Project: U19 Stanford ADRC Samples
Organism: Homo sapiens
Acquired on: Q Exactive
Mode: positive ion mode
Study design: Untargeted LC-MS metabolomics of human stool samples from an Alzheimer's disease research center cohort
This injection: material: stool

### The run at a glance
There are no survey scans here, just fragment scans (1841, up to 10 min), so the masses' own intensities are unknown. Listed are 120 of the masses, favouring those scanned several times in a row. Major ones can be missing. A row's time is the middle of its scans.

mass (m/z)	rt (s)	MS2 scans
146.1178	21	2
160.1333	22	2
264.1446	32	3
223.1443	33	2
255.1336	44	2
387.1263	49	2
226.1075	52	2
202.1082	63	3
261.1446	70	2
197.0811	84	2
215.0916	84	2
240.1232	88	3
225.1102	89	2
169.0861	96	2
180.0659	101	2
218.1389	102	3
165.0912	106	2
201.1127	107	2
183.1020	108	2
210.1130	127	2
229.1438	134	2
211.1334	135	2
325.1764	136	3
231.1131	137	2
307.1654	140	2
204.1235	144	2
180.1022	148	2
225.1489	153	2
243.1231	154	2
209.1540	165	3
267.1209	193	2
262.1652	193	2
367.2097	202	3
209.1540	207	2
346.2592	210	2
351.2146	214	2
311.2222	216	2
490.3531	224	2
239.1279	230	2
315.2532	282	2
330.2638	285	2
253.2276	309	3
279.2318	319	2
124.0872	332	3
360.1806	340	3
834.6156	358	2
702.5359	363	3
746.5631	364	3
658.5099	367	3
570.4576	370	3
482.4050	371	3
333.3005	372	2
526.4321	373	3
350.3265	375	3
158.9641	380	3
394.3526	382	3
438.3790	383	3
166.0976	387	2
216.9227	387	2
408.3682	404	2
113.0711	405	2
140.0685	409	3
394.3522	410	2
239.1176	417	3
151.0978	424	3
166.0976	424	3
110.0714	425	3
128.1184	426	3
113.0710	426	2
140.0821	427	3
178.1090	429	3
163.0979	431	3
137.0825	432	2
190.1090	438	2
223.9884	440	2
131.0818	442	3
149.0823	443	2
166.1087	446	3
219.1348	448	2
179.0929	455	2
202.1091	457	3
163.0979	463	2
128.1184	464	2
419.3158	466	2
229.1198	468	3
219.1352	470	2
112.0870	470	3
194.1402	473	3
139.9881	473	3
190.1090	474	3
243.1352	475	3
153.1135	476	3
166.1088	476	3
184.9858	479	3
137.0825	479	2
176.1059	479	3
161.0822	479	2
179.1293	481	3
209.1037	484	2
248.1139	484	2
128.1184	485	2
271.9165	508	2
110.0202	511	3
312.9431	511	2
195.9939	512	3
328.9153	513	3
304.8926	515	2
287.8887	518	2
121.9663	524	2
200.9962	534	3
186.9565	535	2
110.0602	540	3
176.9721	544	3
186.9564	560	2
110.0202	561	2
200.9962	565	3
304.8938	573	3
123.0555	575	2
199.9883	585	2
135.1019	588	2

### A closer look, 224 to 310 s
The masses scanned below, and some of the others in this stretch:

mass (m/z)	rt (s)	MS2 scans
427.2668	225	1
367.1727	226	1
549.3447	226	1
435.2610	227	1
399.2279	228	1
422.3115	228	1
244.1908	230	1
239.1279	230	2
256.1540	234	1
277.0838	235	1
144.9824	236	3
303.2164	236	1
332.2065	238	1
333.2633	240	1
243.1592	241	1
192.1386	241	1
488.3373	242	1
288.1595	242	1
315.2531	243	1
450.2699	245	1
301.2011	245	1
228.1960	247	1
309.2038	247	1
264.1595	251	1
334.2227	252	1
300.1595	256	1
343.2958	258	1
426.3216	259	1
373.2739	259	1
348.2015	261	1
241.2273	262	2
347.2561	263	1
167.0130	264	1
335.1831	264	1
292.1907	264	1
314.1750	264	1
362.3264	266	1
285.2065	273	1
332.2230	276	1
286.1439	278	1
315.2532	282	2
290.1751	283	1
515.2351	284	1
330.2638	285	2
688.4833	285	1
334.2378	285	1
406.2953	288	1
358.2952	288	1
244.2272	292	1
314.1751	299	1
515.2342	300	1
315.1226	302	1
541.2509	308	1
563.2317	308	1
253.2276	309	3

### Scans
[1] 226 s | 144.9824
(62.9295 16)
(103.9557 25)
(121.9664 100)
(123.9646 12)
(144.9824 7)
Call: Reads as inorganic or metal-containing ion. Confidence 0.80.

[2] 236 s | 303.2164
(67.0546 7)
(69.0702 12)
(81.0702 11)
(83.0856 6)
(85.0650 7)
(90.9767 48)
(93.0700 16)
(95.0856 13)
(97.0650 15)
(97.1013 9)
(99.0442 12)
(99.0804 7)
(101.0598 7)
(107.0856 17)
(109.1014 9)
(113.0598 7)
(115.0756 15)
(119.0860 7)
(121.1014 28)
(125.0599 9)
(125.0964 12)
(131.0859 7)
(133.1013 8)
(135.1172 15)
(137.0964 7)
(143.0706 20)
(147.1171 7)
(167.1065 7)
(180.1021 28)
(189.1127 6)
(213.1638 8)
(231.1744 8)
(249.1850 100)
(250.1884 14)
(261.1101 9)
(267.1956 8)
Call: C16H31O5+; most likely C16H30O5 as [M+H]+. No structure assigned. Confidence 0.94.
Peak assignments:
  67.0546 C5H7+
  69.0702 C5H9+
  81.0702 C6H9+
  83.0856 C6H11+
  85.0650 C5H9O+
  93.0700 C7H9+
  95.0856 C7H11+
  97.0650 C6H9O+
  97.1013 C7H13+
  99.0442 C5H7O2+
  99.0804 C6H11O+
  101.0598 C5H9O2+
  107.0856 C8H11+
  109.1014 C8H13+
  113.0598 C6H9O2+
  115.0756 C6H11O2+
  119.0860 C9H11+
  121.1014 C9H13+
  125.0599 C7H9O2+
  125.0964 C8H13O+
  131.0859 C10H11+
  133.1013 C10H13+
  135.1172 C10H15+
  137.0964 C9H13O+
  143.0706 C7H11O3+
  147.1171 C11H15+
  189.1127 C9H17O4+
  213.1638 C16H21+
  231.1744 C16H23O+
  249.1850 C16H25O2+ (3 H2O lost)
  267.1956 C16H27O3+ (2 H2O lost)

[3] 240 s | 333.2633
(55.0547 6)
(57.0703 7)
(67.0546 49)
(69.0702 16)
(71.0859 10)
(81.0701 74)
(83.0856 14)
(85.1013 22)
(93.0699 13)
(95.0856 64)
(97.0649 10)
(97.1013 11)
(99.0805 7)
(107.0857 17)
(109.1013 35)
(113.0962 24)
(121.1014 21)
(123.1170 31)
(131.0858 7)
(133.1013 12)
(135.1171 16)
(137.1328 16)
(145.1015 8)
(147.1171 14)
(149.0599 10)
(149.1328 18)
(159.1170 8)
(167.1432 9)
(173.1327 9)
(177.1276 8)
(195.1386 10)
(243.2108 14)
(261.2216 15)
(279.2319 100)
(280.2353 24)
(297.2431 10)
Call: C18H37O5+; most likely C18H36O5 as [M+H]+. No structure assigned. Confidence 0.98.
Ranked candidates for C18H36O5 [M+H]+:
  0.05 CCCCCC(O)C(O)CC(O)CCCCCCCCC(=O)O (in silico)
  0.04 9,10,13-trihydroxystearic acid, CCCCCC(O)CCC(O)C(O)CCCCCCCC(=O)O
  0.03 9,12,13-trihydroxyoctadecanoic acid, CCCCCC(O)C(O)CCC(O)CCCCCCCC(=O)O (in silico)
  0.88 other
Peak assignments:
  55.0547 C4H7+
  57.0703 C4H9+
  67.0546 C5H7+
  69.0702 C5H9+
  71.0859 C5H11+
  81.0701 C6H9+
  83.0856 C6H11+
  85.1013 C6H13+
  93.0699 C7H9+
  95.0856 C7H11+
  97.0649 C6H9O+
  97.1013 C7H13+
  99.0805 C6H11O+
  107.0857 C8H11+
  109.1013 C8H13+
  113.0962 C7H13O+
  121.1014 C9H13+
  123.1170 C9H15+
  131.0858 C10H11+
  133.1013 C10H13+
  135.1171 C10H15+
  137.1328 C10H17+
  145.1015 C11H13+
  147.1171 C11H15+
  149.1328 C11H17+
  159.1170 C12H15+
  167.1432 C11H19O+
  173.1327 C13H17+
  177.1276 C12H17O+
  243.2108 C18H27+
  261.2216 C18H29O+
  279.2319 C18H31O2+ (3 H2O lost)
  297.2431 C18H33O3+ (2 H2O lost)

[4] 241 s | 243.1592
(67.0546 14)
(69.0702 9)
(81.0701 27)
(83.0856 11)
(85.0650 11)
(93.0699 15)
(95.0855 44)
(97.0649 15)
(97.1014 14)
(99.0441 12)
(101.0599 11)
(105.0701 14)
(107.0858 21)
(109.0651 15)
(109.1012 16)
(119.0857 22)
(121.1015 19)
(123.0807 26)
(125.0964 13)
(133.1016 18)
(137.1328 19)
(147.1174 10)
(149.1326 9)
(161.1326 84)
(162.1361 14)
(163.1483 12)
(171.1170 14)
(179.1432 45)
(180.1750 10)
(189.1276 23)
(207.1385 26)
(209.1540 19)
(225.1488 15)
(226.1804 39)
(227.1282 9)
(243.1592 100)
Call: Level 3: related to the [M+H]+ ion of Dodecanedioic acid, O=C(O)CCCCCCCCCCC(=O)O, with +C (+12.0000 Da). Ion C13H23O4+, neutral C13H22O4. Treat the relationship as a lead only.
Peak assignments:
  67.0546 C5H7+
  69.0702 C5H9+
  81.0701 C6H9+
  83.0856 C6H11+
  85.0650 C5H9O+
  93.0699 C7H9+
  95.0855 C7H11+
  97.0649 C6H9O+
  97.1014 C7H13+
  101.0599 C5H9O2+
  105.0701 C8H9+
  107.0858 C8H11+
  109.0651 C7H9O+
  109.1012 C8H13+
  119.0857 C9H11+
  121.1015 C9H13+
  123.0807 C8H11O+
  125.0964 C8H13O+
  133.1016 C10H13+
  137.1328 C10H17+
  147.1174 C11H15+
  149.1326 C11H17+ (C2H6O4 lost)
  161.1326 C12H17+
  171.1170 C13H15+
  179.1432 C12H19O+ (CH2O2 + H2O lost)
  189.1276 C13H17O+ (3 H2O lost)
  207.1385 C13H19O2+ (2 H2O lost)
  225.1488 C13H21O3+ (H2O lost)
  243.1592 precursor

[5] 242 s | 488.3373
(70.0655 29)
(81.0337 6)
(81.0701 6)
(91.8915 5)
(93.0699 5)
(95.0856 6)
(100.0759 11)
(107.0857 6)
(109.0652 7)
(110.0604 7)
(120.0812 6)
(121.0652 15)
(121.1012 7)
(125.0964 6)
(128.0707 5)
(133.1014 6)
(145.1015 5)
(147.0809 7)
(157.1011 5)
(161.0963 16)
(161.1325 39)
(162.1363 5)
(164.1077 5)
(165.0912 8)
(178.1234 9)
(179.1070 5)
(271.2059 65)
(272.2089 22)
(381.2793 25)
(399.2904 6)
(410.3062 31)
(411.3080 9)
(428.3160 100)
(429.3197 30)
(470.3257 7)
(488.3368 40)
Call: Ion formula C29H46NO5+; adduct and structure open. Confidence 1.00.
Peak assignments:
  70.0655 C4H8N+
  81.0337 C5H5O+
  81.0701 C6H9+
  93.0699 C7H9+
  95.0856 C7H11+
  100.0759 C5H10NO+
  107.0857 C8H11+
  109.0652 C7H9O+
  110.0604 C6H8NO+
  120.0812 C8H10N+
  121.0652 C8H9O+
  121.1012 C9H13+
  125.0964 C8H13O+
  128.0707 C6H10NO2+
  133.1014 C10H13+
  145.1015 C11H13+
  147.0809 C10H11O+
  157.1011 C12H13+
  161.0963 C11H13O+
  161.1325 C12H17+
  164.1077 C10H14NO+
  165.0912 C10H13O2+
  178.1234 C11H16NO+
  179.1070 C11H15O2+
  271.2059 C19H27O+
  381.2793 C26H37O2+
  399.2904 C26H39O3+ (C3H7NO2 lost)
  410.3062 C27H40NO2+ (C2H6O3 lost)
  428.3160 C27H42NO3+ (C2H4O2 lost)
  470.3257 C29H44NO4+ (H2O lost)
  488.3368 precursor

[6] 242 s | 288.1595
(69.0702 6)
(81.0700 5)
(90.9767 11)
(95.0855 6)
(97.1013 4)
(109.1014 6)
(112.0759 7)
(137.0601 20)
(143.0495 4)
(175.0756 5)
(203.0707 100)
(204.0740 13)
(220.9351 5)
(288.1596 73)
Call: Ion formula C17H22NO3+; adduct and structure open. Confidence 0.99.
Peak assignments:
  69.0702 C5H9+
  81.0700 C6H9+
  95.0855 C7H11+
  97.1013 C7H13+
  109.1014 C8H13+
  112.0759 C6H10NO+
  137.0601 C8H9O2+
  143.0495 C10H7O+
  175.0756 C11H11O2+
  203.0707 C12H11O3+ (C5H11N lost)
  288.1596 precursor

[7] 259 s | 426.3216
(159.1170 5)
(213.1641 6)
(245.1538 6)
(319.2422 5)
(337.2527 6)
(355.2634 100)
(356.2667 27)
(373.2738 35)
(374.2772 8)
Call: Putatively cholic acid (C24H40O5, [M+NH4]+): C1(O)CC2C(C(O)CC3CC(O)CCC32C)C2CCC(C(C)CCC(=O)O)C12C.
Peak assignments:
  159.1170 C12H15+
  213.1641 C16H21+
  337.2527 C24H33O+
  355.2634 C24H35O2+
  373.2738 C24H37O3+ (2 H2O + NH3 lost)

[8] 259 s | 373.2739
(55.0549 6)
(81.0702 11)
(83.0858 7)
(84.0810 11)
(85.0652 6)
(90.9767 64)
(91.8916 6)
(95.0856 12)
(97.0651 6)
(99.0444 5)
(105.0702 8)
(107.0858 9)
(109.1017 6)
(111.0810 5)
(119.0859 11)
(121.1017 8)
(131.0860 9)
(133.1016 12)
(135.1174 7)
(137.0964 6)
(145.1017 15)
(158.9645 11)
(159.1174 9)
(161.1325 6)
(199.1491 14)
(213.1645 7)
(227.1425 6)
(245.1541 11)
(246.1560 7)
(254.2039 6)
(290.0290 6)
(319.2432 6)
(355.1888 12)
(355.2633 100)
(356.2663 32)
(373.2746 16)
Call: Comes out with scan 7, and together they fit one molecule, C24H40O5, as [M+NH4]+ there and [M+H-2H2O]+ here. From this scan alone: Precursor loses H2O to 355.2633. By mass alone: 161.1325 C12H17+, 159.1174 C12H15+, 145.1017 C11H13+, 137.0964 C9H13O+, 135.1174 C10H15+, 133.1016 C10H13+, 131.0860 C10H11+, 121.1017 C9H13+, 119.0859 C9H11+, 111.0810 C7H11O+, 109.1017 C8H13+, 107.0858 C8H11+, 105.0702 C8H9+, 99.0444 C5H7O2+, 97.0651 C6H9O+, 95.0856 C7H11+, 85.0652 C5H9O+, 84.0810 C5H10N+, 83.0858 C6H11+, 81.0702 C6H9+, 55.0549 C4H7+.

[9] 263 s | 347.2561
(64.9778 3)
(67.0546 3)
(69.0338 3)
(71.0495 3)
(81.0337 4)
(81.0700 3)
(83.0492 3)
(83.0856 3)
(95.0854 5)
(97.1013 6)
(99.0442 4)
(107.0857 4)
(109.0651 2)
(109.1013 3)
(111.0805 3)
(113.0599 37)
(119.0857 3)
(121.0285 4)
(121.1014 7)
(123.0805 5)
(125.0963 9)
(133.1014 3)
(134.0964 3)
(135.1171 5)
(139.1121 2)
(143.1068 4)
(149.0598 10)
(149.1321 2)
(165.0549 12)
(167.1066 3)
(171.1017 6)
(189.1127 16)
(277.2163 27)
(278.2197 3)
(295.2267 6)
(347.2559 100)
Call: By mass alone: 171.1017 C9H15O3+, 149.1321 C11H17+, 143.1068 C8H15O2+, 139.1121 C9H15O+, 135.1171 C10H15+, 134.0964 C9H12N+, 133.1014 C10H13+, 125.0963 C8H13O+, 123.0805 C8H11O+, 121.1014 C9H13+, 119.0857 C9H11+, 113.0599 C6H9O2+, 111.0805 C7H11O+, 109.1013 C8H13+, 109.0651 C7H9O+, 107.0857 C8H11+, 99.0442 C5H7O2+, 97.1013 C7H13+, 95.0854 C7H11+, 83.0856 C6H11+, 83.0492 C5H7O+, 81.0700 C6H9+, 81.0337 C5H5O+, 71.0495 C4H7O+, 69.0338 C4H5O+, 67.0546 C5H7+.

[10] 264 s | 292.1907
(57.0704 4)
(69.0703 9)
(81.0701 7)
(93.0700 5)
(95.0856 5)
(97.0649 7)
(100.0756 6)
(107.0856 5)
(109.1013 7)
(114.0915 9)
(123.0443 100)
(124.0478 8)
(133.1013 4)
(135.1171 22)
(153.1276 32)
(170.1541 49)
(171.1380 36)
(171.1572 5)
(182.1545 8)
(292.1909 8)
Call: [M+H]+ of C17H25NO3; best candidate, uncertain: N-[(3,4-dihydroxyphenyl)methyl]-8-methylnon-6-enamide, CC(C)C=CCCCCC(=O)NCc1ccc(O)c(O)c1. Confidence 0.60.
Ranked candidates for C17H25NO3 [M+H]+:
  0.60 N-[(3,4-dihydroxyphenyl)methyl]-8-methylnon-6-enamide, CC(C)C=CCCCCC(=O)NCc1ccc(O)c(O)c1
  0.40 other
Peak assignments:
  57.0704 C4H9+
  69.0703 C5H9+
  81.0701 C6H9+
  93.0700 C7H9+
  95.0856 C7H11+
  97.0649 C6H9O+
  100.0756 C5H10NO+
  107.0856 C8H11+
  109.1013 C8H13+
  114.0915 C6H12NO+
  123.0443 C7H7O2+
  133.1013 C10H13+
  135.1171 C10H15+
  153.1276 C10H17O+
  170.1541 C10H20NO+
  171.1380 C10H19O2+
  182.1545 C11H20NO+
  292.1909 precursor

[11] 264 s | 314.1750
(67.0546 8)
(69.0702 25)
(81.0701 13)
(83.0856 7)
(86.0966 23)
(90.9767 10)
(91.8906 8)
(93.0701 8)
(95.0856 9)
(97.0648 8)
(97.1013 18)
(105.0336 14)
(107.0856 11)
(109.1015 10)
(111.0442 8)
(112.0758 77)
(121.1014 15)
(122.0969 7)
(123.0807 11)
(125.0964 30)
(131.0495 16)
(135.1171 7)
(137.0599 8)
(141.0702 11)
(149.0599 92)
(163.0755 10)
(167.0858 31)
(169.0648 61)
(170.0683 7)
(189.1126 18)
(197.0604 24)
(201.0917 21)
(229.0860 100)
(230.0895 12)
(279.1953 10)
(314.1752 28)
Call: Ion formula probably C19H24NO3+. Confidence 0.86.
Peak assignments:
  67.0546 C5H7+
  69.0702 C5H9+
  81.0701 C6H9+
  83.0856 C6H11+
  86.0966 C5H12N+
  93.0701 C7H9+
  95.0856 C7H11+
  97.0648 C6H9O+
  97.1013 C7H13+
  105.0336 C7H5O+
  107.0856 C8H11+
  109.1015 C8H13+
  111.0442 C6H7O2+
  112.0758 C6H10NO+
  121.1014 C9H13+
  122.0969 C8H12N+
  123.0807 C8H11O+
  125.0964 C8H13O+
  131.0495 C9H7O+
  135.1171 C10H15+
  137.0599 C8H9O2+
  141.0702 C11H9+
  149.0599 C9H9O2+
  163.0755 C10H11O2+
  167.0858 C13H11+
  169.0648 C12H9O+
  197.0604 C13H9O2+
  201.0917 C13H13O2+
  229.0860 C14H13O3+ (C5H11N lost)
  314.1752 precursor

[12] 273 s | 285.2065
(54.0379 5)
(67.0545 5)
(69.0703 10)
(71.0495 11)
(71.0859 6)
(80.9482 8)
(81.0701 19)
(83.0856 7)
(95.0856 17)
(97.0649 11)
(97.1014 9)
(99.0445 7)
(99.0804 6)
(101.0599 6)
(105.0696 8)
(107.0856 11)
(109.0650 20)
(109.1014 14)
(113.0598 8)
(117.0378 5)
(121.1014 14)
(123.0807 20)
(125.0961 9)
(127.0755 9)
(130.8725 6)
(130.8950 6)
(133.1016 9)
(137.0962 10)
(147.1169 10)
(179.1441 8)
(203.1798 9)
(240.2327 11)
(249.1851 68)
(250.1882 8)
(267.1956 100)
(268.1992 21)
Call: C16H29O4+; most likely C16H28O4 as [M+H]+. No structure assigned. Confidence 0.76.
Peak assignments:
  67.0545 C5H7+
  69.0703 C5H9+
  71.0495 C4H7O+
  71.0859 C5H11+
  81.0701 C6H9+
  83.0856 C6H11+
  95.0856 C7H11+
  97.0649 C6H9O+
  97.1014 C7H13+
  99.0445 C5H7O2+
  99.0804 C6H11O+
  101.0599 C5H9O2+
  105.0696 C8H9+
  107.0856 C8H11+
  109.0650 C7H9O+
  109.1014 C8H13+
  113.0598 C6H9O2+
  121.1014 C9H13+
  123.0807 C8H11O+
  125.0961 C8H13O+
  127.0755 C7H11O2+
  133.1016 C10H13+
  137.0962 C9H13O+
  147.1169 C11H15+
  179.1441 C12H19O+
  203.1798 C15H23+
  249.1851 C16H25O2+ (2 H2O lost)
  267.1956 C16H27O3+ (H2O lost)

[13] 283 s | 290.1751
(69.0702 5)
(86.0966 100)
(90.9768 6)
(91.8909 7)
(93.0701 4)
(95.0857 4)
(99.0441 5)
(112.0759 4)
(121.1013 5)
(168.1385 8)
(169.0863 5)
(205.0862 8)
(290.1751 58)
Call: Formula C17H23NO3, ion [M+H]+. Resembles Tetrahydropiperine (O=C(CCCCc1ccc2c(c1)OCO2)N1CCCCC1) but not peak for peak; possibly an isomer.
Peak assignments:
  69.0702 C5H9+
  86.0966 C5H12N+
  112.0759 C6H10NO+
  168.1385 C10H18NO+
  205.0862 C12H13O3+ (C5H11N lost)
  290.1751 precursor

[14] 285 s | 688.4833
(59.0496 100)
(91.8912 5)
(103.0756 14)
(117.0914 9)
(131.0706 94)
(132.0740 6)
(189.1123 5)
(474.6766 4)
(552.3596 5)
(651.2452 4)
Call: C33H70NO13+; most likely C33H66O13 as [M+NH4]+. No structure assigned. Confidence 0.94.
Ranked candidates for C33H66O13 [M+NH4]+:
  0.10 CC(O)COC(C)COC(C)COC(C)COC(C)COC(C)COC(C)COC(C)COC(C)COC(C)COC(C)C(=O)O (in silico)
  0.08 CC(O)COC(C)COC(C)COC(C)COC(C)COC(C)COC(C)COC(C)COC(C)COC(C)COCCC(=O)O
  0.82 other
Peak assignments:
  59.0496 C3H7O+
  103.0756 C5H11O2+
  117.0914 C6H13O2+
  131.0706 C6H11O3+
  189.1123 C9H17O4+

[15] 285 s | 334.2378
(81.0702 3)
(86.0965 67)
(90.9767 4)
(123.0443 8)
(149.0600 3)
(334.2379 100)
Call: C20H32NO3+; most likely C20H31NO3 as [M+H]+. No structure assigned. Confidence 0.93.
Ranked candidates for C20H31NO3 [M+H]+:
  0.22 O=C(CCCCCCCCc1ccc(O)c(O)c1)N1CCCCC1 (in silico)
  0.78 other
Peak assignments:
  81.0702 C6H9+
  86.0965 C5H12N+
  123.0443 C7H7O2+
  149.0600 C9H9O2+
  334.2379 precursor

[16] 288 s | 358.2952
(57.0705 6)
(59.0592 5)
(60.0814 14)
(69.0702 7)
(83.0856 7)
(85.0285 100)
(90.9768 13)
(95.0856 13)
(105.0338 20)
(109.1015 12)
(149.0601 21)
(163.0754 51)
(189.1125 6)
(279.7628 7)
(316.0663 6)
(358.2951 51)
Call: Ion formula C20H40NO4+; adduct and structure open. Confidence 1.00.
Peak assignments:
  57.0705 C4H9+
  60.0814 C3H10N+
  69.0702 C5H9+
  83.0856 C6H11+
  85.0285 C4H5O2+
  95.0856 C7H11+
  105.0338 C7H5O+
  109.1015 C8H13+
  149.0601 C9H9O2+
  163.0754 C10H11O2+
  189.1125 C9H17O4+
  358.2951 precursor

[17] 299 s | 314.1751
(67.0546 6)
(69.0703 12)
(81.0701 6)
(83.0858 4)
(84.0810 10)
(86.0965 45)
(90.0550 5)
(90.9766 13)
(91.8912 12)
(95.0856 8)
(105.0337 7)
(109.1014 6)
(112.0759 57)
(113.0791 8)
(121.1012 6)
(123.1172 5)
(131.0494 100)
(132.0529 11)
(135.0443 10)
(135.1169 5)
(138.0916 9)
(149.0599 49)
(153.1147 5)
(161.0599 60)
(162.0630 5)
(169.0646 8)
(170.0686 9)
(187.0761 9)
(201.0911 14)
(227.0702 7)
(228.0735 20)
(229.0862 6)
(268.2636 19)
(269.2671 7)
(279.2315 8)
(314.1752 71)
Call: Ion formula C19H24NO3+; adduct and structure open. Confidence 1.00.
Peak assignments:
  67.0546 C5H7+
  69.0703 C5H9+
  81.0701 C6H9+
  83.0858 C6H11+
  84.0810 C5H10N+
  86.0965 C5H12N+
  90.0550 C3H8NO2+
  95.0856 C7H11+
  105.0337 C7H5O+
  109.1014 C8H13+
  112.0759 C6H10NO+
  121.1012 C9H13+
  123.1172 C9H15+
  131.0494 C9H7O+
  135.0443 C8H7O2+
  135.1169 C10H15+
  138.0916 C8H12NO+
  149.0599 C9H9O2+
  161.0599 C10H9O2+
  169.0646 C12H9O+
  187.0761 C12H11O2+
  201.0911 C13H13O2+
  227.0702 C14H11O3+ (C5H13N lost)
  229.0862 C14H13O3+ (C5H11N lost)
  314.1752 precursor

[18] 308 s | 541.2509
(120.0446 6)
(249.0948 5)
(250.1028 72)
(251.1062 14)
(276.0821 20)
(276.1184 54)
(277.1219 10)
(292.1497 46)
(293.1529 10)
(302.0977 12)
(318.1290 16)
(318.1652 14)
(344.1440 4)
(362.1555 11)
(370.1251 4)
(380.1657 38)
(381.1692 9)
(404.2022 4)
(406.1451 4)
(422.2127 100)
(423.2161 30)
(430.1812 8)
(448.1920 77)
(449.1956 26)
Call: Ion formula C33H34FN2O4+; adduct and structure open. Confidence 1.00.
Peak assignments:
  120.0446 C7H6NO+
  250.1028 C17H13FN+
  276.1184 C19H15FN+
  292.1497 C20H19FN+
  318.1652 C22H21FN+
  370.1251 C24H17FNO2+

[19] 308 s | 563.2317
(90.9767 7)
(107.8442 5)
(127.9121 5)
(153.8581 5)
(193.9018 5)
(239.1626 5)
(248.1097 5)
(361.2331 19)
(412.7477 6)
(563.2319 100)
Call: Ion formula C33H33FN2NaO4+; adduct and structure open. Another ion of the same compound would help confirm this.

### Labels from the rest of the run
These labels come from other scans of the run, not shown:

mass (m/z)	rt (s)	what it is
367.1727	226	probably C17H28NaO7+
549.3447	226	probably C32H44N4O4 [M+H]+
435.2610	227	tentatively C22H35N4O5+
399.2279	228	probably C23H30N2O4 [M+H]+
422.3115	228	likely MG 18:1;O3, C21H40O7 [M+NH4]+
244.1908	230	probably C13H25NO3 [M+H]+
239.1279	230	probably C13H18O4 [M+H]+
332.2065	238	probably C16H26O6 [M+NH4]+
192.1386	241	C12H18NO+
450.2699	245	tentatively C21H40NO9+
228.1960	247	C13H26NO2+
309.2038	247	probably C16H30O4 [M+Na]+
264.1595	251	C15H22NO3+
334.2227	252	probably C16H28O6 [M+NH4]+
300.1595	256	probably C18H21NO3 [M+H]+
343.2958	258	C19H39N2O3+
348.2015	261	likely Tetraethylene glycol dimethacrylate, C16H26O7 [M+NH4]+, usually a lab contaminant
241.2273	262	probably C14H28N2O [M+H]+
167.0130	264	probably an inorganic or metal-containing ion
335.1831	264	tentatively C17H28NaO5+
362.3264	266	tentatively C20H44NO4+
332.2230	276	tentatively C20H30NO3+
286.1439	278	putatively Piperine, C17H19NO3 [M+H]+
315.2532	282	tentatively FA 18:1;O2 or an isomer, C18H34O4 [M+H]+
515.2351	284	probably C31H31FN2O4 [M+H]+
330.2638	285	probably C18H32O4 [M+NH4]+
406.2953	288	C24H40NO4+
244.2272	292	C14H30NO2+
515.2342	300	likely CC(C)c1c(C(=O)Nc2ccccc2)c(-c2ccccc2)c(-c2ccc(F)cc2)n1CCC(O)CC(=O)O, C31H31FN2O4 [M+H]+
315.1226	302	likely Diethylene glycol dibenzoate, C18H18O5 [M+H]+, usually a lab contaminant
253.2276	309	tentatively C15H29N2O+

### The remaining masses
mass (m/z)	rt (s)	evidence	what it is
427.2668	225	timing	probably [M+Na]+ of the molecule that gives 422.3115 (likely MG 18:1;O3)
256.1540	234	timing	probably [M+NH4]+ of the molecule that gives 239.1279 (C13H18O4)
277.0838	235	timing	probably [M+K]+ of the molecule that gives 239.1279 (C13H18O4)
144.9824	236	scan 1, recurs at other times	probably an inorganic or metal-containing ion (perhaps background, or a peak's tail)
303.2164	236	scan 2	probably C16H30O5 [M+H]+
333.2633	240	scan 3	probably C18H36O5 [M+H]+
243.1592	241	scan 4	probably C13H22O4 [M+H]+
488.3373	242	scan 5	C29H46NO5+
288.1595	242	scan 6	C17H22NO3+
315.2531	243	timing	probably [M+H-H2O]+ of the molecule that gives 333.2633 (C18H36O5)
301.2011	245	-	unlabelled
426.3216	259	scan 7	putatively cholic acid, C24H40O5 [M+NH4]+
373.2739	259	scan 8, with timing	probably [M+H-2H2O]+ of the molecule that gives 426.3216 (putatively cholic acid)
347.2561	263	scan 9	unlabelled
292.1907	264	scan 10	tentatively N-[(3,4-dihydroxyphenyl)methyl]-8-methylnon-6-enamide, C17H25NO3 [M+H]+
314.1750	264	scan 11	tentatively C19H24NO3+
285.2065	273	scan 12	probably C16H28O4 [M+H]+
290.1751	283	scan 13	tentatively Tetrahydropiperine or an isomer, C17H23NO3 [M+H]+
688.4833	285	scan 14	probably C33H66O13 [M+NH4]+
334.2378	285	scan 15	probably C20H31NO3 [M+H]+
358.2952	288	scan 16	C20H40NO4+
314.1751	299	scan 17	C19H24NO3+
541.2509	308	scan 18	C33H34FN2O4+
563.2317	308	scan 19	probably C33H33FN2NaO4+

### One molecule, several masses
- At 228 s, 2 masses probably come from one molecule, likely MG 18:1;O3 (C21H40O7): 422.3115 [M+NH4]+ and 427.2668 [M+Na]+.
- At 230 s, 3 masses probably come from one molecule, C13H18O4: 239.1279 [M+H]+, 256.1540 [M+NH4]+ and 277.0838 [M+K]+.
- At 240 s, 2 masses probably come from one molecule, C18H36O5: 333.2633 [M+H]+ and 315.2531 [M+H-H2O]+.
- At 259 s, 2 masses probably come from one molecule, putatively cholic acid (C24H40O5): 426.3216 [M+NH4]+ and 373.2739 [M+H-2H2O]+.